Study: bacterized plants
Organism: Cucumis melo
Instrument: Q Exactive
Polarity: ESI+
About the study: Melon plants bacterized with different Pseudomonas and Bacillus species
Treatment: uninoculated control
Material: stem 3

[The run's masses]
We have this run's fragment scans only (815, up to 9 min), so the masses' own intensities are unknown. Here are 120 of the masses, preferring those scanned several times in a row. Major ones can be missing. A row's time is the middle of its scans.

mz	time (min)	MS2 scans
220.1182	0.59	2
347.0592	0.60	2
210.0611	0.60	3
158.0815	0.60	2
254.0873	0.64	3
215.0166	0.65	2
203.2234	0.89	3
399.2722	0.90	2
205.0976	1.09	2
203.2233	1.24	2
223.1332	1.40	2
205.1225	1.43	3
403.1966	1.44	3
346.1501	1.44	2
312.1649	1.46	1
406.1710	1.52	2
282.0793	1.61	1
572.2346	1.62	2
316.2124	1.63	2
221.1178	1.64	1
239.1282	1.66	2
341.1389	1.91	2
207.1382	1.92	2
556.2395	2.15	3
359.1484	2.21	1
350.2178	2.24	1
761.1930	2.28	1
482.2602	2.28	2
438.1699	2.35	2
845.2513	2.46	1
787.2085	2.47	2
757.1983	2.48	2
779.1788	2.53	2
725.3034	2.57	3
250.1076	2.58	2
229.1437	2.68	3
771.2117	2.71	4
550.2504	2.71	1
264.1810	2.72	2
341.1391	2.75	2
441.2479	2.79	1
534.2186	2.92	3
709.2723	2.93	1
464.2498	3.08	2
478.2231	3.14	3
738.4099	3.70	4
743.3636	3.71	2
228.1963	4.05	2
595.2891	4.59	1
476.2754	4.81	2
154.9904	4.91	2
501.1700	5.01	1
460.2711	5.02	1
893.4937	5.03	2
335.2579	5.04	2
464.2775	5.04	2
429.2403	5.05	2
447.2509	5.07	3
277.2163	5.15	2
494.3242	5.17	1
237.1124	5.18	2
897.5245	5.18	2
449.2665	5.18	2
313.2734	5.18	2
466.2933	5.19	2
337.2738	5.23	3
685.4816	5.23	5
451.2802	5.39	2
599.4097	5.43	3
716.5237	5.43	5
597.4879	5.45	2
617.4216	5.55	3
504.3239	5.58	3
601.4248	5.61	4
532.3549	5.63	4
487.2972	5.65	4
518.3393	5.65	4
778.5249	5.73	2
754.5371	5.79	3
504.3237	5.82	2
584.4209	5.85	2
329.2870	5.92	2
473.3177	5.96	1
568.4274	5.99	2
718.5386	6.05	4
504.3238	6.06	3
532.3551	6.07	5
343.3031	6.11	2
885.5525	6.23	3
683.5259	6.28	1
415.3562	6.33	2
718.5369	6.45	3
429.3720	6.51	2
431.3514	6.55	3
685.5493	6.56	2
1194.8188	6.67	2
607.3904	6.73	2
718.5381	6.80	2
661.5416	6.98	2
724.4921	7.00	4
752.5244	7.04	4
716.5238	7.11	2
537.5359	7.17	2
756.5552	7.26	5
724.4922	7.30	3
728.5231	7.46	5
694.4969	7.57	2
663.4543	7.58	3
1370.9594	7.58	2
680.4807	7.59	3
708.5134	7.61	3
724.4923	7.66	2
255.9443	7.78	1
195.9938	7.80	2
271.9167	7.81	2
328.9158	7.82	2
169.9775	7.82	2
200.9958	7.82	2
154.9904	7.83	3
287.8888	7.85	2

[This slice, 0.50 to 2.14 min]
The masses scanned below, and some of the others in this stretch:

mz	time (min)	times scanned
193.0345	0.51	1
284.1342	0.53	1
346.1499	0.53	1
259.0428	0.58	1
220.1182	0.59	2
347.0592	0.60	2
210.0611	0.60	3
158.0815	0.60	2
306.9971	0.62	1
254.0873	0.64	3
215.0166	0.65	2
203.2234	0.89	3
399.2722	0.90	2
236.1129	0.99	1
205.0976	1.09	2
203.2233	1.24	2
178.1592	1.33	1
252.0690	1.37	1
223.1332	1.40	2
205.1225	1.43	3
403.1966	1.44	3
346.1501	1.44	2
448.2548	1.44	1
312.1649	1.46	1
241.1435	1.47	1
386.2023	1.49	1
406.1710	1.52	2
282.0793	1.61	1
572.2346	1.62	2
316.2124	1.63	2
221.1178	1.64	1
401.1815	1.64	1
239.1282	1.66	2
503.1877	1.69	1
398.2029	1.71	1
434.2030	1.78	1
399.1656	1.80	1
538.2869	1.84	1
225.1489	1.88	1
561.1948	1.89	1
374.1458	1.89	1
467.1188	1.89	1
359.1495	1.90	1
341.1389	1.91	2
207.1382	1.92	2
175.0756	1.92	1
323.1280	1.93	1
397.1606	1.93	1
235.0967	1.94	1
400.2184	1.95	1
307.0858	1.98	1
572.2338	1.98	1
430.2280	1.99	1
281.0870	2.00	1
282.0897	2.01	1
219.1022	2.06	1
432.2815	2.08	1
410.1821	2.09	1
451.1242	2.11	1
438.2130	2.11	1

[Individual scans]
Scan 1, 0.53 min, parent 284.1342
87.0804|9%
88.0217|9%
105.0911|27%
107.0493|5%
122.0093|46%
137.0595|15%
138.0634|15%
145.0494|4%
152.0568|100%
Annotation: Small ions: 105.0911 C5H13O2+, 87.0804 C5H11O+.

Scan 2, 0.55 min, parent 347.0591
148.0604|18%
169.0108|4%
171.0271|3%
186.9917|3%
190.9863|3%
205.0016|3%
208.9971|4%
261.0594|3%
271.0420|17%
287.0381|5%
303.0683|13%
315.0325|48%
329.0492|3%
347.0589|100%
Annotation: Ion formula probably C11H16NaO11+. (p = 0.70).
Peak formulas, by exact mass:
  169.0108: C5H6NaO5+
  171.0271: C5H8NaO5+
  271.0420: C9H12NaO8+ loss of C2H4O3
  287.0381: C9H12NaO9+ loss of C2H4O2
  303.0683: C10H16NaO9+ loss of CO2
  315.0325: C10H12NaO10+ loss of CH4O
  329.0492: C11H14NaO10+ loss of H2O
  347.0589: precursor

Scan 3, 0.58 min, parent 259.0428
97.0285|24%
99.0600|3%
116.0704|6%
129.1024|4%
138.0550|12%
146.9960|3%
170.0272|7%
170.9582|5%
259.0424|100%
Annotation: Small ions: 138.0550 C7H8NO2+, 97.0285 C5H5O2+.

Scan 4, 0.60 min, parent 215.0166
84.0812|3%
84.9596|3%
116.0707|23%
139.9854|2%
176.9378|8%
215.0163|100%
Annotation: Likely inorganic or metal-containing ion. A better scan would help confirm this. (p = 0.78)

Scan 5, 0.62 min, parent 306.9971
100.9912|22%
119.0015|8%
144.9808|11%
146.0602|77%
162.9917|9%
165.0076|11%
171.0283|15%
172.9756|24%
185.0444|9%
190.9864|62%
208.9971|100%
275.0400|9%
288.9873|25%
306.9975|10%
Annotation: Likely calcium adduct ion: CaC8H11O10+. (p = 0.92)

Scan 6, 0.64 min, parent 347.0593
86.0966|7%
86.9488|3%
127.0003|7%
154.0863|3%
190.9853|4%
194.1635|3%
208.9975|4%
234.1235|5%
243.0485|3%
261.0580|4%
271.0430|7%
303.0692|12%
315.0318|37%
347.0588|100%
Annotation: Neutral losses: CH4O to 315.0318, CO2 to 303.0692, C3H2O3 to 261.0580. Small ions: 86.0966 C5H12N+. Commonly read as 86.0966 (leucine or isoleucine immonium), though other structures fit.

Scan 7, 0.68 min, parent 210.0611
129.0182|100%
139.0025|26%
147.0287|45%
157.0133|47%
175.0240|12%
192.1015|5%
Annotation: Citric acid, C6H8O7, [M+NH4]+, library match (level 2). SMILES O=C(O)CC(O)(CC(=O)O)C(=O)O.
Peak formulas, by exact mass:
  129.0182: C5H5O4+
  147.0287: C5H7O5+ loss of CH5NO2
  157.0133: C6H5O5+ loss of 2 H2O + NH3
  175.0240: C6H7O6+ loss of H2O + NH3

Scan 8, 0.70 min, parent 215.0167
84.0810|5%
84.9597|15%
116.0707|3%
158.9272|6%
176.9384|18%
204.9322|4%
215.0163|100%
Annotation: Elutes with scan 7, and the two masses fit one molecule, C6H8O7, as [M+NH4]+ there and [M+Na]+ here. Going by this scan only: No annotation.

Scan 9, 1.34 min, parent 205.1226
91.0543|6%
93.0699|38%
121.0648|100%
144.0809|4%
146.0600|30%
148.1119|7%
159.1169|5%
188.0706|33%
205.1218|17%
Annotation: Composition C13H17O2+; not identified further. A better scan would help confirm this. (p = 0.98).
Peak formulas, by exact mass:
  91.0543: C7H7+
  93.0699: C7H9+
  121.0648: C8H9O+ loss of C5H8O
  159.1169: C12H15+ loss of CH2O2
  205.1218: precursor

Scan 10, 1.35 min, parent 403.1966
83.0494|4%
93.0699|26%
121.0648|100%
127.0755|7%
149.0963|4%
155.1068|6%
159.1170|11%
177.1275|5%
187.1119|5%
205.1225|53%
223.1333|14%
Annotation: Ion C19H31O9+, likely [M+H]+ of C19H30O9; structure open. (p = 0.84).
Peak formulas, by exact mass:
  83.0494: C5H7O+
  93.0699: C7H9+
  121.0648: C8H9O+
  127.0755: C7H11O2+
  149.0963: C10H13O+
  155.1068: C9H15O2+
  159.1170: C12H15+
  177.1275: C12H17O+
  187.1119: C13H15O+
  205.1225: C13H17O2+
  223.1333: C13H19O3+

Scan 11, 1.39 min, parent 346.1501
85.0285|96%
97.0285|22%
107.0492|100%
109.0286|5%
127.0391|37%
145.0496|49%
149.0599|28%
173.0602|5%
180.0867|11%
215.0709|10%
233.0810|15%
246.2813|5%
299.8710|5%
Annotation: [M+NH4]+ of C15H20O8; a weak lead is O=C(O)CCc1ccc(OC2OC(CO)C(O)C(O)C2O)cc1 or something close to it. (p = 0.59). Class: Organooxygen compounds.
Peak formulas, by exact mass:
  85.0285: C4H5O2+
  97.0285: C5H5O2+
  107.0492: C7H7O+
  109.0286: C6H5O2+
  127.0391: C6H7O3+
  145.0496: C6H9O4+
  149.0599: C9H9O2+
  173.0602: C11H9O2+
  180.0867: C6H14NO5+
  215.0709: C13H11O3+
  233.0810: C13H13O4+

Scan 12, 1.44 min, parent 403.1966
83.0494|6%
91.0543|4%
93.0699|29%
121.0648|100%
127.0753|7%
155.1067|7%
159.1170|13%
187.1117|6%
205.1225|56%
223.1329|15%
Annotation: Ion C19H31O9+, likely [M+H]+ of C19H30O9; structure open. (p = 0.84).
Peak formulas, by exact mass:
  83.0494: C5H7O+
  91.0543: C7H7+
  93.0699: C7H9+
  121.0648: C8H9O+
  127.0753: C7H11O2+
  155.1067: C9H15O2+
  159.1170: C12H15+
  187.1117: C13H15O+
  205.1225: C13H17O2+
  223.1329: C13H19O3+

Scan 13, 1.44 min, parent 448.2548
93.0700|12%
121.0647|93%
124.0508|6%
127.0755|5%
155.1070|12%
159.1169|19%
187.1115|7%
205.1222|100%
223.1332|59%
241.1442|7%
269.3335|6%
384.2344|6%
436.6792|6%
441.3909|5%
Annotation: Ion formula probably C21H38NO9+. (p = 0.60).
Peak formulas, by exact mass:
  93.0700: C7H9+
  121.0647: C8H9O+
  127.0755: C7H11O2+
  155.1070: C9H15O2+
  159.1169: C12H15+
  187.1115: C13H15O+
  205.1222: C13H17O2+
  223.1332: C13H19O3+
  241.1442: C13H21O4+

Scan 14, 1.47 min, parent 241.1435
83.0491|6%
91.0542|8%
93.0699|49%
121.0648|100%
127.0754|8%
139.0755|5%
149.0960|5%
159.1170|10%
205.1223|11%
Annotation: Ion C13H21O4+, likely [M+H]+ of C13H20O4; structure open. (p = 0.83).
Peak formulas, by exact mass:
  83.0491: C5H7O+
  91.0542: C7H7+
  93.0699: C7H9+
  121.0648: C8H9O+
  127.0754: C7H11O2+
  139.0755: C8H11O2+
  149.0960: C10H13O+ loss of C3H8O3
  159.1170: C12H15+
  205.1223: C13H17O2+ loss of 2 H2O

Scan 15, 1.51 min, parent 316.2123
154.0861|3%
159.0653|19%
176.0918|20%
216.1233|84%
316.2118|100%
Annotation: Tentatively COC(=O)CCC(=O)OCCN1C(C)(C)CC(O)CC1(C)C (C16H29NO5, [M+H]+). (p = 0.64).
Chance of each structure for C16H29NO5 [M+H]+:
  COC(=O)CCC(=O)OCCN1C(C)(C)CC(O)CC1(C)C: 0.64
  C=C(CC(=O)OC)OOCCN1C(C)(C)CC(O)CC1(C)C: 0.06
  COC(=O)CCC(=O)OCCN1C(C)(C)CCC(O)C1(C)C: 0.03
  other: 0.27
Peak formulas, by exact mass:
  154.0861: C8H12NO2+
  159.0653: C7H11O4+
  176.0918: C7H14NO4+
  216.1233: C10H18NO4+
  316.2118: precursor

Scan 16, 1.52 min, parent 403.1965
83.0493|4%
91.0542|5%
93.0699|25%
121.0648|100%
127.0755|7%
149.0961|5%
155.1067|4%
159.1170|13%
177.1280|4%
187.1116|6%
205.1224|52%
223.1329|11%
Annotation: Ion C19H31O9+, likely [M+H]+ of C19H30O9; structure open. (p = 0.84).
Peak formulas, by exact mass:
  83.0493: C5H7O+
  91.0542: C7H7+
  93.0699: C7H9+
  121.0648: C8H9O+
  127.0755: C7H11O2+
  149.0961: C10H13O+
  155.1067: C9H15O2+
  159.1170: C12H15+
  177.1280: C12H17O+
  187.1116: C13H15O+
  205.1224: C13H17O2+
  223.1329: C13H19O3+

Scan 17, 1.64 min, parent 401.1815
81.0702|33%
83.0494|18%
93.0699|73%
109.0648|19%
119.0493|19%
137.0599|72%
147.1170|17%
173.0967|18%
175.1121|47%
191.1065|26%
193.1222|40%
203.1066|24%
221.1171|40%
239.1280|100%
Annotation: Ion C19H29O9+, likely [M+H]+ of C19H28O9; structure open. (p = 0.78).
Peak formulas, by exact mass:
  81.0702: C6H9+
  83.0494: C5H7O+
  93.0699: C7H9+
  109.0648: C7H9O+
  119.0493: C8H7O+
  137.0599: C8H9O2+
  147.1170: C11H15+
  173.0967: C12H13O+
  175.1121: C12H15O+
  191.1065: C12H15O2+
  193.1222: C12H17O2+
  203.1066: C13H15O2+
  221.1171: C13H17O3+
  239.1280: C13H19O4+

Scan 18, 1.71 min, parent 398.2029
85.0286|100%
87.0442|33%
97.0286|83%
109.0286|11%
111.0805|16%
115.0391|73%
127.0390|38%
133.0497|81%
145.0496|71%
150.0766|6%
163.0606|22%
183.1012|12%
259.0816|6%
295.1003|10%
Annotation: [M+NH4]+ of C16H28O10; a weak lead is C=C(C)CCOC1OC(COC2OCC(O)C(O)C2O)C(O)C(O)C1O or something close to it. (p = 0.52). Class: Fatty Acyls.
Chance of each structure for C16H28O10 [M+NH4]+:
  C=C(C)CCOC1OC(COC2OCC(O)C(O)C2O)C(O)C(O)C1O: 0.08
  C=C(C)CCOC1OC(COC2OC(CO)C(O)C2O)C(O)C(O)C1O: 0.05
  CCC=CCOC1OC(COC2OCC(O)C(O)C2O)C(O)C(O)C1O: 0.05
  other: 0.82
Peak formulas, by exact mass:
  85.0286: C4H5O2+
  87.0442: C4H7O2+
  97.0286: C5H5O2+
  109.0286: C6H5O2+
  111.0805: C7H11O+
  115.0391: C5H7O3+
  127.0390: C6H7O3+
  133.0497: C5H9O4+
  145.0496: C6H9O4+
  150.0766: C5H12NO4+
  163.0606: C6H11O5+
  183.1012: C10H15O3+

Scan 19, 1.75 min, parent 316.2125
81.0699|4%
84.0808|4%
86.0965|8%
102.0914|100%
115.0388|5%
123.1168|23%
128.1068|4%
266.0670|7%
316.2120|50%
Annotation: Ion C16H30NO5+, likely [M+H]+ of C16H29NO5; structure open. (p = 0.89). Class: Fatty Acyls.
Chance of each structure for C16H29NO5 [M+H]+:
  COC(=O)CCC(=O)OCCN1C(C)(C)CC(O)CC1(C)C: 0.11
  CC1(C)CC(OC(=O)CCCC(=O)O)CC(C)(C)N1CCO (in silico): 0.03
  COC(=O)CCC(=O)OC1CC(C)(C)N(CCO)C(C)(C)C1 (in silico): 0.03
  other: 0.83
Peak formulas, by exact mass:
  81.0699: C6H9+
  84.0808: C5H10N+
  86.0965: C5H12N+
  102.0914: C5H12NO+
  115.0388: C5H7O3+
  123.1168: C9H15+
  128.1068: C7H14NO+
  316.2120: precursor

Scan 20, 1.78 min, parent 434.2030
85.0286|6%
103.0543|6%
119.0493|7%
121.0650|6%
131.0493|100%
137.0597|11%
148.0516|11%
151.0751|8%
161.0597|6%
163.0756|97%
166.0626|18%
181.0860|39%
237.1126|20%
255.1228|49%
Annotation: [M+NH4]+ of C19H28O10; a weak lead is COc1cc(C=CCO)ccc1OC(CO)COC1OC(CO)C(O)C(O)C1O or something close to it. (p = 0.52).
Chance of each structure for C19H28O10 [M+NH4]+:
  COc1cc(C=CCO)ccc1OC(CO)COC1OC(CO)C(O)C(O)C1O: 0.28
  COc1cc(C=CCOC(CO)COC2OC(CO)C(O)C(O)C2O)ccc1O: 0.13
  other: 0.59
Peak formulas, by exact mass:
  85.0286: C4H5O2+
  103.0543: C8H7+
  119.0493: C8H7O+
  121.0650: C8H9O+
  131.0493: C9H7O+
  137.0597: C8H9O2+
  148.0516: C9H8O2+•
  151.0751: C9H11O2+
  161.0597: C10H9O2+
  163.0756: C10H11O2+
  166.0626: C9H10O3+•
  181.0860: C10H13O3+
  237.1126: C13H17O4+
  255.1228: C13H19O5+

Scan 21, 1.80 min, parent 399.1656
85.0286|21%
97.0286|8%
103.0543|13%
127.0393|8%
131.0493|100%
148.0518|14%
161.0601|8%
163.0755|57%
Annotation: Elutes with scan 20, and the two masses fit one molecule, C19H28O10, as [M+NH4]+ there and [M+H-H2O]+ here. [M+H-H2O]+ of C19H28O10; a weak lead is COc1cc(C=CCO)ccc1OC(CO)COC1OC(CO)C(O)C(O)C1O or something close to it. (p = 0.51).
Chance of each structure for C19H28O10 [M+H-H2O]+:
  COc1cc(C=CCO)ccc1OC(CO)COC1OC(CO)C(O)C(O)C1O: 0.14
  COc1cc(C=CCOC(CO)COC2OC(CO)C(O)C(O)C2O)ccc1O: 0.04
  other: 0.82
Peak formulas, by exact mass:
  85.0286: C4H5O2+
  97.0286: C5H5O2+
  103.0543: C8H7+
  127.0393: C6H7O3+
  131.0493: C9H7O+
  148.0518: C9H8O2+•
  161.0601: C10H9O2+
  163.0755: C10H11O2+

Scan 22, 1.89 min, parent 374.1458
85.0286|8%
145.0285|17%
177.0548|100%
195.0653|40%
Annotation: [M+NH4]+ of C16H20O9; a weak lead is COc1cc(C=CC(=O)O)ccc1OC1OC(CO)C(O)C(O)C1O or something close to it. (p = 0.61). Class: Organooxygen compounds.
Peak formulas, by exact mass:
  85.0286: C4H5O2+
  145.0285: C9H5O2+
  177.0548: C10H9O3+
  195.0653: C10H11O4+

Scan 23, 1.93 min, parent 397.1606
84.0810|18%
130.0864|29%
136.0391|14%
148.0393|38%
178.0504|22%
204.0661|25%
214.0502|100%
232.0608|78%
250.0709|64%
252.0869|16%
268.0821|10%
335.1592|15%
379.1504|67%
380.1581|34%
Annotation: Ion formula probably C18H25N2O8+. A better scan would help confirm this. (p = 0.80).
Peak formulas, by exact mass:
  84.0810: C5H10N+
  130.0864: C6H12NO2+
  136.0391: C7H6NO2+
  148.0393: C8H6NO2+
  178.0504: C9H8NO3+
  204.0661: C11H10NO3+
  214.0502: C12H8NO3+
  232.0608: C12H10NO4+
  250.0709: C12H12NO5+
  252.0869: C12H14NO5+
  268.0821: C12H14NO6+
  335.1592: C17H23N2O5+ loss of CH2O3
  379.1504: C18H23N2O7+ loss of H2O
  380.1581: C18H24N2O7+•

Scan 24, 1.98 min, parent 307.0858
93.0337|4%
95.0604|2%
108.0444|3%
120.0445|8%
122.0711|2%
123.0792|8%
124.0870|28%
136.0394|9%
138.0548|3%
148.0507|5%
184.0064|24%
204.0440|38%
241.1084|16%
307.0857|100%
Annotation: Likely Cc1cc(C)nc(NS(=O)(=O)c2ccc(NC=O)cc2)n1 (C13H14N4O3S, [M+H]+). (p = 0.73).
Chance of each structure for C13H14N4O3S [M+H]+:
  Cc1cc(C)nc(NS(=O)(=O)c2ccc(NC=O)cc2)n1: 0.73
  other: 0.27
Peak formulas, by exact mass:
  93.0337: C6H5O+
  95.0604: C5H7N2+
  108.0444: C6H6NO+
  120.0445: C7H6NO+
  122.0711: C6H8N3+
  123.0792: C6H9N3+•
  124.0870: C6H10N3+
  136.0394: C7H6NO2+
  138.0548: C7H8NO2+
  148.0507: C7H6N3O+
  184.0064: C7H6NO3S+
  204.0440: C6H10N3O3S+
  241.1084: C13H13N4O+ loss of H2O2S
  307.0857: precursor

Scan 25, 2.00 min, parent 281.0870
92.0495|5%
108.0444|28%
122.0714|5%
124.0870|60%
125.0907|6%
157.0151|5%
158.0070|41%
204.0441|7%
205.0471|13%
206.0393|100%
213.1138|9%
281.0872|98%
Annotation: Small ions: 124.0870 C6H10N3+, 122.0714 C6H8N3+, 108.0444 C6H6NO+.

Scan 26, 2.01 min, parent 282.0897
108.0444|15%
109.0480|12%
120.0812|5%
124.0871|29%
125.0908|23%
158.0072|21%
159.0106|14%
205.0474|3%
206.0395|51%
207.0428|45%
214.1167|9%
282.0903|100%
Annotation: Small ions: 124.0871 C6H10N3+, 120.0812 C8H10N+, 108.0444 C6H6NO+.

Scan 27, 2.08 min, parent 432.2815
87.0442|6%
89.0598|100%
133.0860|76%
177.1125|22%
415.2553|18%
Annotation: Likely Nonaethylene glycol, OCCOCCOCCOCCOCCOCCOCCOCCOCCO (C18H38O10, [M+NH4]+). (p = 0.88). Class: Organooxygen compounds.
Chance of each structure for C18H38O10 [M+NH4]+:
  Nonaethylene glycol, OCCOCCOCCOCCOCCOCCOCCOCCOCCO: 0.88
  other: 0.12
Peak formulas, by exact mass:
  87.0442: C4H7O2+
  89.0598: C4H9O2+
  133.0860: C6H13O3+
  177.1125: C8H17O4+
  415.2553: C18H39O10+ loss of NH3

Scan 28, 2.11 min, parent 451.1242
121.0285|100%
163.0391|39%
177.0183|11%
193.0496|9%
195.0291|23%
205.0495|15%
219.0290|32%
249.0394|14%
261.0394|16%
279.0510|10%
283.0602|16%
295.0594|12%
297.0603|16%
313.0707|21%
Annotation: Tentatively 6C-glucosyl-2-hydroxynaringenin, O=C(CC(=O)c1c(O)cc(O)c(C2OC(CO)C(O)C(O)C2O)c1O)c1ccc(O)cc1 (C21H22O11, [M+H]+). (p = 0.56).
Chance of each structure for C21H22O11 [M+H]+:
  6C-glucosyl-2-hydroxynaringenin, O=C(CC(=O)c1c(O)cc(O)c(C2OC(CO)C(O)C(O)C2O)c1O)c1ccc(O)cc1: 0.56
  O=C1CC(O)(c2ccc(O)cc2)Oc2c1c(O)cc(O)c2C1OC(CO)C(O)C(O)C1O: 0.05
  other: 0.39
Peak formulas, by exact mass:
  121.0285: C7H5O2+
  163.0391: C9H7O3+
  177.0183: C9H5O4+
  193.0496: C10H9O4+
  195.0291: C9H7O5+
  205.0495: C11H9O4+
  219.0290: C11H7O5+
  249.0394: C12H9O6+
  261.0394: C13H9O6+
  279.0510: C13H11O7+
  283.0602: C16H11O5+
  297.0603: C13H13O8+
  313.0707: C17H13O6+

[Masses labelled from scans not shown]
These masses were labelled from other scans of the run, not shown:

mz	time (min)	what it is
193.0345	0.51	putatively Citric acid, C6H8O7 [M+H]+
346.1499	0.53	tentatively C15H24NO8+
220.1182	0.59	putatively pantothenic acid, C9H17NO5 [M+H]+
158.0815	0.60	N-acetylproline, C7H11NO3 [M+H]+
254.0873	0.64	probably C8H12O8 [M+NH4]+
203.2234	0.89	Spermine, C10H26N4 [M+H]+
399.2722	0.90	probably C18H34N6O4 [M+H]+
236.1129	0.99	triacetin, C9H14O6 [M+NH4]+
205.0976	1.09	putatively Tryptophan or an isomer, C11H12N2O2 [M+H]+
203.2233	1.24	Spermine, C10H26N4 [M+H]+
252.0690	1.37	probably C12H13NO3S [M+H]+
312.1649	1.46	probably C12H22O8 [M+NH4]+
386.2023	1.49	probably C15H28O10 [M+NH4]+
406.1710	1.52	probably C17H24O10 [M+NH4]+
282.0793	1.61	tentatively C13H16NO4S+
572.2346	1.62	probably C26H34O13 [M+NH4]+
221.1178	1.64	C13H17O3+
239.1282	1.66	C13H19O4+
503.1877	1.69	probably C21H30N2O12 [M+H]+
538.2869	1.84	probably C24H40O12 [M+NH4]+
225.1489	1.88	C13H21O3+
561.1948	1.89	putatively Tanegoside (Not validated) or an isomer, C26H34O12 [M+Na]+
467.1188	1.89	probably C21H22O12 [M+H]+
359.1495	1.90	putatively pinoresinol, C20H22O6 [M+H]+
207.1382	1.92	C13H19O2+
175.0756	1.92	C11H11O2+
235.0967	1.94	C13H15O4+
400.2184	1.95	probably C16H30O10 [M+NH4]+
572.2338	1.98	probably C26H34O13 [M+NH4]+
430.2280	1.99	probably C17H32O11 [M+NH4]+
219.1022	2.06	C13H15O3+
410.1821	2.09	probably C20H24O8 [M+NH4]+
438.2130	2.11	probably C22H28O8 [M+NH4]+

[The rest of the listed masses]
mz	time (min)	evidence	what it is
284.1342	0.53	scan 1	unassigned
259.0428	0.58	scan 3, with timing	probably [M+Na]+ of the molecule that gives 254.0873 (C8H12O8)
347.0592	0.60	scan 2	tentatively C11H16NaO11+
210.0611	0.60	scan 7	putatively Citric acid, C6H8O7 [M+NH4]+
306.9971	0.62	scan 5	probably a calcium adduct ion
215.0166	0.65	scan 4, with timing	probably [M+Na]+ of the molecule that gives 210.0611 (putatively Citric acid)
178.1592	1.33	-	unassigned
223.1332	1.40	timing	probably [M+H-H2O]+ of the molecule that gives 241.1435 (C13H20O4)
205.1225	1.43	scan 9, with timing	probably [M+H-2H2O]+ of the molecule that gives 241.1435 (C13H20O4)
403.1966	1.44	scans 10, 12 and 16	probably C19H30O9 [M+H]+
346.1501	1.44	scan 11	tentatively O=C(O)CCc1ccc(OC2OC(CO)C(O)C(O)C2O)cc1 or an isomer, C15H20O8 [M+NH4]+
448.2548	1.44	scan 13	tentatively C21H38NO9+
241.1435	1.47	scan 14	probably C13H20O4 [M+H]+
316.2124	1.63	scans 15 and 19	tentatively COC(=O)CCC(=O)OCCN1C(C)(C)CC(O)CC1(C)C, C16H29NO5 [M+H]+, usually a lab contaminant
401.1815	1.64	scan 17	probably C19H28O9 [M+H]+
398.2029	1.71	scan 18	tentatively C=C(C)CCOC1OC(COC2OCC(O)C(O)C2O)C(O)C(O)C1O or an isomer, C16H28O10 [M+NH4]+
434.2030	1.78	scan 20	tentatively COc1cc(C=CCO)ccc1OC(CO)COC1OC(CO)C(O)C(O)C1O or an isomer, C19H28O10 [M+NH4]+
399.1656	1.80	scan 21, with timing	probably [M+H-H2O]+ of the molecule that gives 434.2030 (tentatively COc1cc(C=CCO)ccc1OC(CO)COC1OC(CO)C(O)C(O)C1O or an isomer)
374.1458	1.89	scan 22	tentatively COc1cc(C=CC(=O)O)ccc1OC1OC(CO)C(O)C(O)C1O or an isomer, C16H20O9 [M+NH4]+
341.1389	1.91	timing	probably [M+H-H2O]+ of the molecule that gives 359.1495 (putatively pinoresinol)
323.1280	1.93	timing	probably [M+H-2H2O]+ of the molecule that gives 359.1495 (putatively pinoresinol)
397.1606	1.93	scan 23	tentatively C18H25N2O8+
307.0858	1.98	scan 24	likely Cc1cc(C)nc(NS(=O)(=O)c2ccc(NC=O)cc2)n1, C13H14N4O3S [M+H]+
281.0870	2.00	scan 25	unassigned
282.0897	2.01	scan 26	unassigned
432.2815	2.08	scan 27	likely Nonaethylene glycol, C18H38O10 [M+NH4]+, usually a lab contaminant
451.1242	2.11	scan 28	tentatively 6C-glucosyl-2-hydroxynaringenin, C21H22O11 [M+H]+

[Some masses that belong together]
- At 0.60 min, 2 masses probably come from one molecule, putatively Citric acid (C6H8O7): 210.0611 [M+NH4]+ and 215.0166 [M+Na]+.
- At 0.64 min, 2 masses probably come from one molecule, C8H12O8: 254.0873 [M+NH4]+ and 259.0428 [M+Na]+.
- At 1.47 min, 3 masses probably come from one molecule, C13H20O4: 241.1435 [M+H]+, 223.1332 [M+H-H2O]+ and 205.1225 [M+H-2H2O]+.
- At 1.78 min, 2 masses probably come from one molecule, tentatively COc1cc(C=CCO)ccc1OC(CO)COC1OC(CO)C(O)C(O)C1O or an isomer (C19H28O10): 434.2030 [M+NH4]+ and 399.1656 [M+H-H2O]+.
- At 1.90 min, 3 masses probably come from one molecule, putatively pinoresinol (C20H22O6): 359.1495 [M+H]+, 341.1389 [M+H-H2O]+ and 323.1280 [M+H-2H2O]+.